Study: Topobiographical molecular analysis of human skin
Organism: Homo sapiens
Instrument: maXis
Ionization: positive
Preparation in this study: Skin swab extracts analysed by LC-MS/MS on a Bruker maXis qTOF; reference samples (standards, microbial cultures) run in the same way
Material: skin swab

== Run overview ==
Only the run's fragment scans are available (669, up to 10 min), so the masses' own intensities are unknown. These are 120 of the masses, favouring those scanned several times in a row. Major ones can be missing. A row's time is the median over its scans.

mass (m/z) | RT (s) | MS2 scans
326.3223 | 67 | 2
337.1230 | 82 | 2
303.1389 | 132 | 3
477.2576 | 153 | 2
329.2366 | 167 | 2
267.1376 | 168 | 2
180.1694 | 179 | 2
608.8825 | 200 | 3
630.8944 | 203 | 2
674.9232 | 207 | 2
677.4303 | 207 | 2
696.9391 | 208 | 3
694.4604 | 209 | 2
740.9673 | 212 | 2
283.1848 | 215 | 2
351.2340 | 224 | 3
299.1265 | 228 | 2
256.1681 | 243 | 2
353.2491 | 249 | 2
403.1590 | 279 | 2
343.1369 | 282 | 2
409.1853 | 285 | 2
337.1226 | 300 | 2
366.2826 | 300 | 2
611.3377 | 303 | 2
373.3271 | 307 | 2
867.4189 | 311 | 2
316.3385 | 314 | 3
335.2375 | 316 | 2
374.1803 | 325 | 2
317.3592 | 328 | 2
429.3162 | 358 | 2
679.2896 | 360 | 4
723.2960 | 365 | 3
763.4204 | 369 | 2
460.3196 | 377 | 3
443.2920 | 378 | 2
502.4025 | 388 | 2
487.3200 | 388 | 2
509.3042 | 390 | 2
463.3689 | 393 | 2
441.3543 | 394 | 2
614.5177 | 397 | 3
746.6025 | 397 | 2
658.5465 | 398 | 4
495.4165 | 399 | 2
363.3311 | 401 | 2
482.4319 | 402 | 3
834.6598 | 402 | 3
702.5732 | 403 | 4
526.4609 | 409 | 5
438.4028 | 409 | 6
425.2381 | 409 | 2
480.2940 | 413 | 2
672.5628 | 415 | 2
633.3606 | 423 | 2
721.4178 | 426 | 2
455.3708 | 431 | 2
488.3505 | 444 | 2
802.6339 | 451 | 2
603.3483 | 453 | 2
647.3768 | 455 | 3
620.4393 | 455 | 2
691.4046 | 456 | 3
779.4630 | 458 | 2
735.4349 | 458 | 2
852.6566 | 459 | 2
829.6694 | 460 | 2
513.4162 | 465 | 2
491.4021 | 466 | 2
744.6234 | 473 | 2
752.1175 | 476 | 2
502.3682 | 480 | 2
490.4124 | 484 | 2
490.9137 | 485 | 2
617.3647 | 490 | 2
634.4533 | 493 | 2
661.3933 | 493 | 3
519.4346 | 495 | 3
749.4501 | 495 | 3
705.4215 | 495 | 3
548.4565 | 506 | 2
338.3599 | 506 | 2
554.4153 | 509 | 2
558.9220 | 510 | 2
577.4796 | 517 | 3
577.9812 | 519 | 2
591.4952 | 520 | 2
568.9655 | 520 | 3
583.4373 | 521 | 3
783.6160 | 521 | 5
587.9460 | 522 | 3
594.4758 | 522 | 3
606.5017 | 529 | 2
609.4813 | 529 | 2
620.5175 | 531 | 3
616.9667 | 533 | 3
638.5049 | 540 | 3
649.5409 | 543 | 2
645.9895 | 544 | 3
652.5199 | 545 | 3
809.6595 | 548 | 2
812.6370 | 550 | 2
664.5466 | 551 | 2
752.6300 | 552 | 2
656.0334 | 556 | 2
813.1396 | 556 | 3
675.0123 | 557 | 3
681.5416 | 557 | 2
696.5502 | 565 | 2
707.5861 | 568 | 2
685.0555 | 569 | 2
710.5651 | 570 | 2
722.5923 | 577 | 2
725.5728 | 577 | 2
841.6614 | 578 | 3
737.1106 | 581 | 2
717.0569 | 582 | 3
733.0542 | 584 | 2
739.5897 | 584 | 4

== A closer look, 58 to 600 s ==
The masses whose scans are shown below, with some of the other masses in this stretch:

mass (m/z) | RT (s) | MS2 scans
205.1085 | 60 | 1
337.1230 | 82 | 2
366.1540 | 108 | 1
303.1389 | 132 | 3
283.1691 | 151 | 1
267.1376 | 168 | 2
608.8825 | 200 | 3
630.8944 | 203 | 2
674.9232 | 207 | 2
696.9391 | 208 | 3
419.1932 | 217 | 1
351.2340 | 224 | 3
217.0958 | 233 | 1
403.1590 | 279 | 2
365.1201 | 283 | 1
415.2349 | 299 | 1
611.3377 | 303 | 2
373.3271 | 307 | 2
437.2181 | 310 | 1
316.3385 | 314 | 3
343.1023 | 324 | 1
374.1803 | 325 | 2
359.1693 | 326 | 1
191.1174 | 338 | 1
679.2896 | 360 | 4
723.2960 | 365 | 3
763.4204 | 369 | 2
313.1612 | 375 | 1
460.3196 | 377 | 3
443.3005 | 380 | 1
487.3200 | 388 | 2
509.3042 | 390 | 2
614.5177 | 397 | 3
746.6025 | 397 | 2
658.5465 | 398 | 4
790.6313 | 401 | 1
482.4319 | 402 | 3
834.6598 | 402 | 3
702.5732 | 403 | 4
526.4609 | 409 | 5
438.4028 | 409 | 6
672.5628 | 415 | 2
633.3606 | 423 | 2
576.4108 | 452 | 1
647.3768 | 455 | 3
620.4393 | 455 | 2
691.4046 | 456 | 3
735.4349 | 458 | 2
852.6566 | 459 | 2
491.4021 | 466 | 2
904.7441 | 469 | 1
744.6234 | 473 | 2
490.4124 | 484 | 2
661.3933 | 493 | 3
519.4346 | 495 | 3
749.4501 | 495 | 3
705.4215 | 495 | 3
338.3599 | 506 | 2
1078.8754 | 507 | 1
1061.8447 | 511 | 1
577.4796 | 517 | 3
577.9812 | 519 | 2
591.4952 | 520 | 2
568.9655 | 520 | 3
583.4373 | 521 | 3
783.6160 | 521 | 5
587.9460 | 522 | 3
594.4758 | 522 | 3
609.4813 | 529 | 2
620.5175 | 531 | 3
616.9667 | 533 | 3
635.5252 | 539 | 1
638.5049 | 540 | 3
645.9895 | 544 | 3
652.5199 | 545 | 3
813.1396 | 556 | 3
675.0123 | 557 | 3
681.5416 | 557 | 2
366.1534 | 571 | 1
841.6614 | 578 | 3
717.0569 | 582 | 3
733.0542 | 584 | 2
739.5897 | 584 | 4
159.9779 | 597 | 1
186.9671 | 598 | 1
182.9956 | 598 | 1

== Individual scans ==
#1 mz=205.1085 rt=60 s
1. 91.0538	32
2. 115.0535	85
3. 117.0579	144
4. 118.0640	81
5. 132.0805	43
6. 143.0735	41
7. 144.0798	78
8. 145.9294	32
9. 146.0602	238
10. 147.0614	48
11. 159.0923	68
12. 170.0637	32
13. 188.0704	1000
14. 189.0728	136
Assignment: Best ion formula, uncertain: C10H13N4O+. Another ion of the same compound would help confirm this.

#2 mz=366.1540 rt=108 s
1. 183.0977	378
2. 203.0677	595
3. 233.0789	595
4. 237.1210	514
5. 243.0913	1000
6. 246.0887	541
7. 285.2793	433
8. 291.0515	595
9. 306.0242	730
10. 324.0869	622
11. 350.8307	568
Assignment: Best ion formula, uncertain: C16H25NNaO7+. Another ion of the same compound would help confirm this.

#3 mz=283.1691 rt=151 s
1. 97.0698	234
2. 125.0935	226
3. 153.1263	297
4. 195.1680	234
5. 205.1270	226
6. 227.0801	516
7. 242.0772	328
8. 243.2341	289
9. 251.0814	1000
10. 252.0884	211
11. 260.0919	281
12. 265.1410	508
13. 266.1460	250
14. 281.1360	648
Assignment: Best ion formula, uncertain: C19H23O2+. The call may need more than this one scan. Much of the strong signal is not assigned to this ion.

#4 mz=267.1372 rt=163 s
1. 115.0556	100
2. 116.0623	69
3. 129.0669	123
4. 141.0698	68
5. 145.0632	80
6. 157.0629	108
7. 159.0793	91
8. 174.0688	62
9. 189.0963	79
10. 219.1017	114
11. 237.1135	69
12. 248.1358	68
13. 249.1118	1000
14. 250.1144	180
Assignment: Likely metal adduct ion. (p = 0.64)

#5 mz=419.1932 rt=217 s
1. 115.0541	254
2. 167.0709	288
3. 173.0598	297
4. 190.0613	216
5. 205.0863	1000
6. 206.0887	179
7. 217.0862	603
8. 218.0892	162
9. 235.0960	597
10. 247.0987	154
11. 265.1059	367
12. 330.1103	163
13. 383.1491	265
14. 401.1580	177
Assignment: Likely metal adduct ion. (p = 0.56)

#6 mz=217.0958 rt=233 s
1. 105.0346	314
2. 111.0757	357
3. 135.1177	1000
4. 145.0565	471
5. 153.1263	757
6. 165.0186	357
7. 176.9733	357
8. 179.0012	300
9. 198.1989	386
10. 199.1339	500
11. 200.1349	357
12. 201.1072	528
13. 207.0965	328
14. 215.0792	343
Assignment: Best ion formula, uncertain: C10H14N2NaO2+. Another ion of the same compound would help confirm this.

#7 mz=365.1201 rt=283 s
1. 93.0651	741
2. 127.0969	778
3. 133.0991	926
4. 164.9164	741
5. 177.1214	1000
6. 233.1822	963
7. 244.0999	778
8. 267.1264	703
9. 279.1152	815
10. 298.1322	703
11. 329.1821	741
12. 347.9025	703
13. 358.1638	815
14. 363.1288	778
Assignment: Best ion formula, uncertain: C16H22NaO8+. Another ion of the same compound would help confirm this.

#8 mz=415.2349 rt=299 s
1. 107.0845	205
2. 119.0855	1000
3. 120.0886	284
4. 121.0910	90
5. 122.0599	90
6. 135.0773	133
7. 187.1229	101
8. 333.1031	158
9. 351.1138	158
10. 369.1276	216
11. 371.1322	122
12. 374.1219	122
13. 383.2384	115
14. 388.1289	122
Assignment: Best ion formula, uncertain: C27H31N2O2+. This scan alone may not settle the call.

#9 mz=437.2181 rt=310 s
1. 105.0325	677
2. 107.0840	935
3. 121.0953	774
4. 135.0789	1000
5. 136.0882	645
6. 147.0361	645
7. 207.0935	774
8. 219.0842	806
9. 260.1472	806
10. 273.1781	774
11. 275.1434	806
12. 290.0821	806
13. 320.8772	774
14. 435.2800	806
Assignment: Best ion formula, uncertain: C27H30N2NaO2+. Another ion of the same compound would help confirm this.

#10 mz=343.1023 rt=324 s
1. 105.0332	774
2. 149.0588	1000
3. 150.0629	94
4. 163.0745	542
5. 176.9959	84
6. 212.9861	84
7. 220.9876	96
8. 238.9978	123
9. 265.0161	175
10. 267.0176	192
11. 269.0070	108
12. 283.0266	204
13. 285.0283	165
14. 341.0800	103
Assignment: Reads as calcium adduct ion (CaC18H23O2S+). (p = 0.55)

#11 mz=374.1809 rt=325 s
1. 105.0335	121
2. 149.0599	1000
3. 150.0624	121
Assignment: C17H28NO8+; most likely C17H24O8 as [M+NH4]+. No structure assigned. (p = 0.82). Class: Benzene and substituted derivatives.
Ranked candidates for C17H24O8 [M+NH4]+: 0.46 O=C(O)COCCOCCOCCOCCOC(=O)c1ccccc1 | 0.54 none of these
Peak assignments: m/z 149.0599 C9H9O2+ | m/z 105.0335 C7H5O+

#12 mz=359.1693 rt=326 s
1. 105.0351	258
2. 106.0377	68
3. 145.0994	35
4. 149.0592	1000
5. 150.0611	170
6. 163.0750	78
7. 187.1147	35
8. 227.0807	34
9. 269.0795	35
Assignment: Best ion formula, uncertain: C17H27O8+. Another ion of the same compound would help confirm this. (p = 0.67).
Peak assignments: m/z 163.0750 C10H11O2+ | m/z 149.0592 C9H9O2+

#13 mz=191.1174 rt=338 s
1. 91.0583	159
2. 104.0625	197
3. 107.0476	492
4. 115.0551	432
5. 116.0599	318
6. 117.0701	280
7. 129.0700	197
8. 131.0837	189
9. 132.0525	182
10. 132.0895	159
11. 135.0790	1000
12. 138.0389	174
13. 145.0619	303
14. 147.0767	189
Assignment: Best ion formula, uncertain: C11H15N2O+. (p = 0.68).
Peak assignments: m/z 135.0790 C9H11O+ | m/z 131.0837 C10H11+ | m/z 129.0700 C10H9+ | m/z 117.0701 C9H9+ | m/z 115.0551 C9H7+ | m/z 107.0476 C7H7O+

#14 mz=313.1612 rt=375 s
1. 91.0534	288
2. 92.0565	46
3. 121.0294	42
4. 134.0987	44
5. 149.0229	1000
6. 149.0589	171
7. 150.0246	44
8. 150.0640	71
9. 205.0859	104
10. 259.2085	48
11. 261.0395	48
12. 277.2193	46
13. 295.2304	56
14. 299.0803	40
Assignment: Best ion formula, uncertain: C14H26NaO6+. The call may need more than this one scan.

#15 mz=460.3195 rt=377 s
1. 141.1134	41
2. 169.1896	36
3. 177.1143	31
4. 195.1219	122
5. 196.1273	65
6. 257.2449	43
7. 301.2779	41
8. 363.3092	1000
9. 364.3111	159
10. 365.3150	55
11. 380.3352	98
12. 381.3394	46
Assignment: Best ion formula, uncertain: C22H47NNaO7+. Another ion of the same compound would help confirm this. (p = 0.82).
Peak assignments: m/z 363.3092 C20H43O5+ | m/z 257.2449 C16H33O2+ | m/z 195.1219 C8H19O5+

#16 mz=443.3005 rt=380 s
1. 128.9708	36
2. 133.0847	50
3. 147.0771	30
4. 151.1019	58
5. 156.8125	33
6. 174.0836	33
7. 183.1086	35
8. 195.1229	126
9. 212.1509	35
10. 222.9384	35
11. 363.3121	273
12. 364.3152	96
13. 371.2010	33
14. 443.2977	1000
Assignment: C22H44NaO7+; most likely C22H44O7 as [M+Na]+. No structure assigned. Another ion of the same compound would help confirm this. (p = 0.84).
Peak assignments: m/z 443.2977 precursor | m/z 371.2010 C17H32NaO7+ | m/z 363.3121 C20H43O5+ | m/z 195.1229 C8H19O5+ | m/z 133.0847 C6H13O3+

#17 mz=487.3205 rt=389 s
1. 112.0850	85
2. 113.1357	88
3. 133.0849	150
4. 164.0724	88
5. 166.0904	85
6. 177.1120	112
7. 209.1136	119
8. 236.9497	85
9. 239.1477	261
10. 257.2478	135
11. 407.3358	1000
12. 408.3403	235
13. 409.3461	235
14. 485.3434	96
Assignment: Best ion formula, uncertain: C24H48NaO8+. Another ion of the same compound would help confirm this. (p = 0.53).
Peak assignments: m/z 407.3358 C22H47O6+ | m/z 257.2478 C16H33O2+ | m/z 239.1477 C10H23O6+ | m/z 177.1120 C8H17O4+ | m/z 133.0849 C6H13O3+

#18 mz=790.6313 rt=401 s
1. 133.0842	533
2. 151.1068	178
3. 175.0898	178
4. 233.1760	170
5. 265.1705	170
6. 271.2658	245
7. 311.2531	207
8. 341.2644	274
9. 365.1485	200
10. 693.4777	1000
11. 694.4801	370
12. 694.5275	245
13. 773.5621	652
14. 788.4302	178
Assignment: Best ion formula, uncertain: C44H89NO8P+. This scan alone may not settle the call.

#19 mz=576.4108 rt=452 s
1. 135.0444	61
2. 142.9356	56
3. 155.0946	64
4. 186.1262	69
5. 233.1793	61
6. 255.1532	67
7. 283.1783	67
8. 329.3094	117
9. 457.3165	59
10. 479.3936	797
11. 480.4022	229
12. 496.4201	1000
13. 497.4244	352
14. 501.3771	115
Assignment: Best ion formula, uncertain: C30H58NO9+. This scan alone may not settle the call.

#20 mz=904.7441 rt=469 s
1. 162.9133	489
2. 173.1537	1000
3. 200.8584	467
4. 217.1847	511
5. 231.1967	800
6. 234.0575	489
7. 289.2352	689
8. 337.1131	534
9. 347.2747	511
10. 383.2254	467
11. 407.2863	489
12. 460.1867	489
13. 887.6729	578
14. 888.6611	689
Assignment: Best ion formula, uncertain: C58H98NO6+.

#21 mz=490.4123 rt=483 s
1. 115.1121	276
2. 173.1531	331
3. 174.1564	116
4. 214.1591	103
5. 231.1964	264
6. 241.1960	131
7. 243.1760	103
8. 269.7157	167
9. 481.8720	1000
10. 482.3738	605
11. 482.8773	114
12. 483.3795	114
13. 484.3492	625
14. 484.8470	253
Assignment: Best ion formula, uncertain: C27H56NO6+. This scan alone may not settle the call. Much of the strong signal is not assigned to this ion.

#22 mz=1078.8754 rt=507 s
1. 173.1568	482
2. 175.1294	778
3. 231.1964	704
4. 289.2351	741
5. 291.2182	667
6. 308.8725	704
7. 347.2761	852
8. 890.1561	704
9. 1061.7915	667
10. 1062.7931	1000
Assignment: Best ion formula, uncertain: C71H116NO6+. This scan alone may not settle the call.

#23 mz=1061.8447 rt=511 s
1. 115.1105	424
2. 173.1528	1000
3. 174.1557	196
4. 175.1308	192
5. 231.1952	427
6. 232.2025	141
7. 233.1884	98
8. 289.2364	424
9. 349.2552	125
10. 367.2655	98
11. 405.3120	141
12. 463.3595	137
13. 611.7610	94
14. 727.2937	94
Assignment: Best ion formula, uncertain: C71H113O6+. Another ion of the same compound would help confirm this. (p = 0.62).
Peak assignments: m/z 463.3595 C32H47O2+ | m/z 405.3120 C29H41O+ | m/z 349.2552 C18H37O6+ | m/z 289.2364 C16H33O4+ | m/z 233.1884 C16H25O+ | m/z 231.1952 C13H27O3+ | m/z 175.1308 C9H19O3+ | m/z 173.1528 C10H21O2+ | m/z 115.1105 C7H15O+

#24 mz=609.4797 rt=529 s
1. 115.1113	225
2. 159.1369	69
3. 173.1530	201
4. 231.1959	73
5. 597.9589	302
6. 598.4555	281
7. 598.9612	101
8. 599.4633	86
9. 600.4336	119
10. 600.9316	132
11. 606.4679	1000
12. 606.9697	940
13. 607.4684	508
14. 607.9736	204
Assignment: Best ion formula, uncertain: C35H65N2O6+. Another ion of the same compound would help confirm this.

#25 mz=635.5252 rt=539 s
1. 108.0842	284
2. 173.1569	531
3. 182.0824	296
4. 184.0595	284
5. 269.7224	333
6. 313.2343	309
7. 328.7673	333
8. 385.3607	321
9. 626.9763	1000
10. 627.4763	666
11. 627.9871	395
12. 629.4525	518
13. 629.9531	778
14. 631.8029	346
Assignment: Best ion formula, uncertain: C39H71O6+. This scan alone may not settle the call.

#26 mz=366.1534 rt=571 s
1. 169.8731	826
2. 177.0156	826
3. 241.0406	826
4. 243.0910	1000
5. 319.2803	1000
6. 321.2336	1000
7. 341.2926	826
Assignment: Best ion formula, uncertain: C16H25NNaO7+. Another ion of the same compound would help confirm this.

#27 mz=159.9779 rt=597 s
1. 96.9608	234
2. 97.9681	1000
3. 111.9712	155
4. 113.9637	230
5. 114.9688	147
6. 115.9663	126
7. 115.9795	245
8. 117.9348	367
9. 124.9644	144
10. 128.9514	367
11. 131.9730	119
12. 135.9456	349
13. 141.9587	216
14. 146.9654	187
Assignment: Likely inorganic or metal-containing ion. (p = 0.80)

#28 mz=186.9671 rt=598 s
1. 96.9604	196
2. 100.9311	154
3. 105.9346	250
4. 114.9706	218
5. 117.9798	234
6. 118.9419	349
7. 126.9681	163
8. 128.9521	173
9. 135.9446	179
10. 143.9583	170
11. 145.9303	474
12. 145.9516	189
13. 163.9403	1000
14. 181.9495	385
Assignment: Likely inorganic or metal-containing ion. (p = 0.80)

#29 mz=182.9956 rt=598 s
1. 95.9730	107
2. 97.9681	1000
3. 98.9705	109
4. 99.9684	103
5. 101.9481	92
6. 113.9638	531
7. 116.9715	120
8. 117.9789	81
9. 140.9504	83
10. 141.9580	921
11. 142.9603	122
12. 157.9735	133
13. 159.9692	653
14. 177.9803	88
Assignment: Likely inorganic or metal-containing ion. (p = 0.80)

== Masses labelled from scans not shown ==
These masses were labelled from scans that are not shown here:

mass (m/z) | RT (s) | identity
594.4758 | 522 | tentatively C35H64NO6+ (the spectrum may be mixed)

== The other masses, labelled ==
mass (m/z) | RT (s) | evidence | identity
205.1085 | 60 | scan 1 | tentatively C10H13N4O+
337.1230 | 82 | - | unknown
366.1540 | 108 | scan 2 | tentatively C16H25NNaO7+
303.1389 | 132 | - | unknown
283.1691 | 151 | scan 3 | tentatively C19H23O2+ (the spectrum may be mixed)
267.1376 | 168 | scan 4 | probably a metal adduct ion
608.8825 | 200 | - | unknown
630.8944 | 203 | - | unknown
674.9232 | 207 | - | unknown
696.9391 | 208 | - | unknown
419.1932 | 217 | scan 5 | probably a metal adduct ion
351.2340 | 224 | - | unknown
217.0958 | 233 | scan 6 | tentatively C10H14N2NaO2+
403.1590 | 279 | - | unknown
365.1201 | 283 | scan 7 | tentatively C16H22NaO8+
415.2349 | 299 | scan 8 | tentatively C27H31N2O2+
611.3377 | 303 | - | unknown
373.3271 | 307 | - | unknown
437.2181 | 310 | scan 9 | tentatively C27H30N2NaO2+
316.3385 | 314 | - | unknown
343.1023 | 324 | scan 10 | probably a calcium adduct ion
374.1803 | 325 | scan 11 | probably C17H24O8 [M+NH4]+
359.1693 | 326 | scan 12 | tentatively C17H27O8+
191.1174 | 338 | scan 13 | tentatively C11H15N2O+
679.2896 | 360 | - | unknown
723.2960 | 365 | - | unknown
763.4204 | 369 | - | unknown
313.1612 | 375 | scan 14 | tentatively C14H26NaO6+
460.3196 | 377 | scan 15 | tentatively C22H47NNaO7+
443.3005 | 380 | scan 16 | probably C22H44O7 [M+Na]+
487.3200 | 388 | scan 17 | tentatively C24H48NaO8+
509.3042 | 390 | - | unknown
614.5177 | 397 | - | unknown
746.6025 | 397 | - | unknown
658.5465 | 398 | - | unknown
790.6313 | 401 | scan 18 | tentatively C44H89NO8P+
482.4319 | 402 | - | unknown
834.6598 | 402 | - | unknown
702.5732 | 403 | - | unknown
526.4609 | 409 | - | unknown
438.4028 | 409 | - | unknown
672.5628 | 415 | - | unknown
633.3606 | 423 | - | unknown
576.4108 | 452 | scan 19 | tentatively C30H58NO9+, in a PEG-type series, so probably a contaminant
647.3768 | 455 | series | probably an ethoxylated polymer, one of a series with steps of C2H4O
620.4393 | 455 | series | probably an ethoxylated polymer, one of a series with steps of C2H4O
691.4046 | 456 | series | probably an ethoxylated polymer, one of a series with steps of C2H4O
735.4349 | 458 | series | probably an ethoxylated polymer, one of a series with steps of C2H4O
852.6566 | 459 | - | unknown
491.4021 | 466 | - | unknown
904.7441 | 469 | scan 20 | tentatively C58H98NO6+
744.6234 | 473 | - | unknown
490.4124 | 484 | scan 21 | tentatively C27H56NO6+ (the spectrum may be mixed)
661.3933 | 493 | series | probably an ethoxylated polymer, one of a series with steps of C2H4O
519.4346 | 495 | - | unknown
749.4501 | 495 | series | probably an ethoxylated polymer, one of a series with steps of C2H4O
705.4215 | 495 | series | probably an ethoxylated polymer, one of a series with steps of C2H4O
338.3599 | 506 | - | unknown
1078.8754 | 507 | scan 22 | tentatively C71H116NO6+
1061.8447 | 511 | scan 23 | tentatively C71H113O6+
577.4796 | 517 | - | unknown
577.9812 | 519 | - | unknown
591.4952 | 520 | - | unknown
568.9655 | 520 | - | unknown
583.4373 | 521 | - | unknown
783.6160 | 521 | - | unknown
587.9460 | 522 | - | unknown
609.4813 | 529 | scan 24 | tentatively C35H65N2O6+
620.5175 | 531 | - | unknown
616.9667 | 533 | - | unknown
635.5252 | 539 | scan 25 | tentatively C39H71O6+
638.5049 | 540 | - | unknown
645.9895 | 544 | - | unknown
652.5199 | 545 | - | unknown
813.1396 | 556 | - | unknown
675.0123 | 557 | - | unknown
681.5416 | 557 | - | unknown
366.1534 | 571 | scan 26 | tentatively C16H25NNaO7+
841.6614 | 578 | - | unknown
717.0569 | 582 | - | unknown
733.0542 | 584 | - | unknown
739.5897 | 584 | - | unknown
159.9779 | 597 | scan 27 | probably an inorganic or metal-containing ion
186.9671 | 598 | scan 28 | probably an inorganic or metal-containing ion
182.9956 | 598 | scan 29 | probably an inorganic or metal-containing ion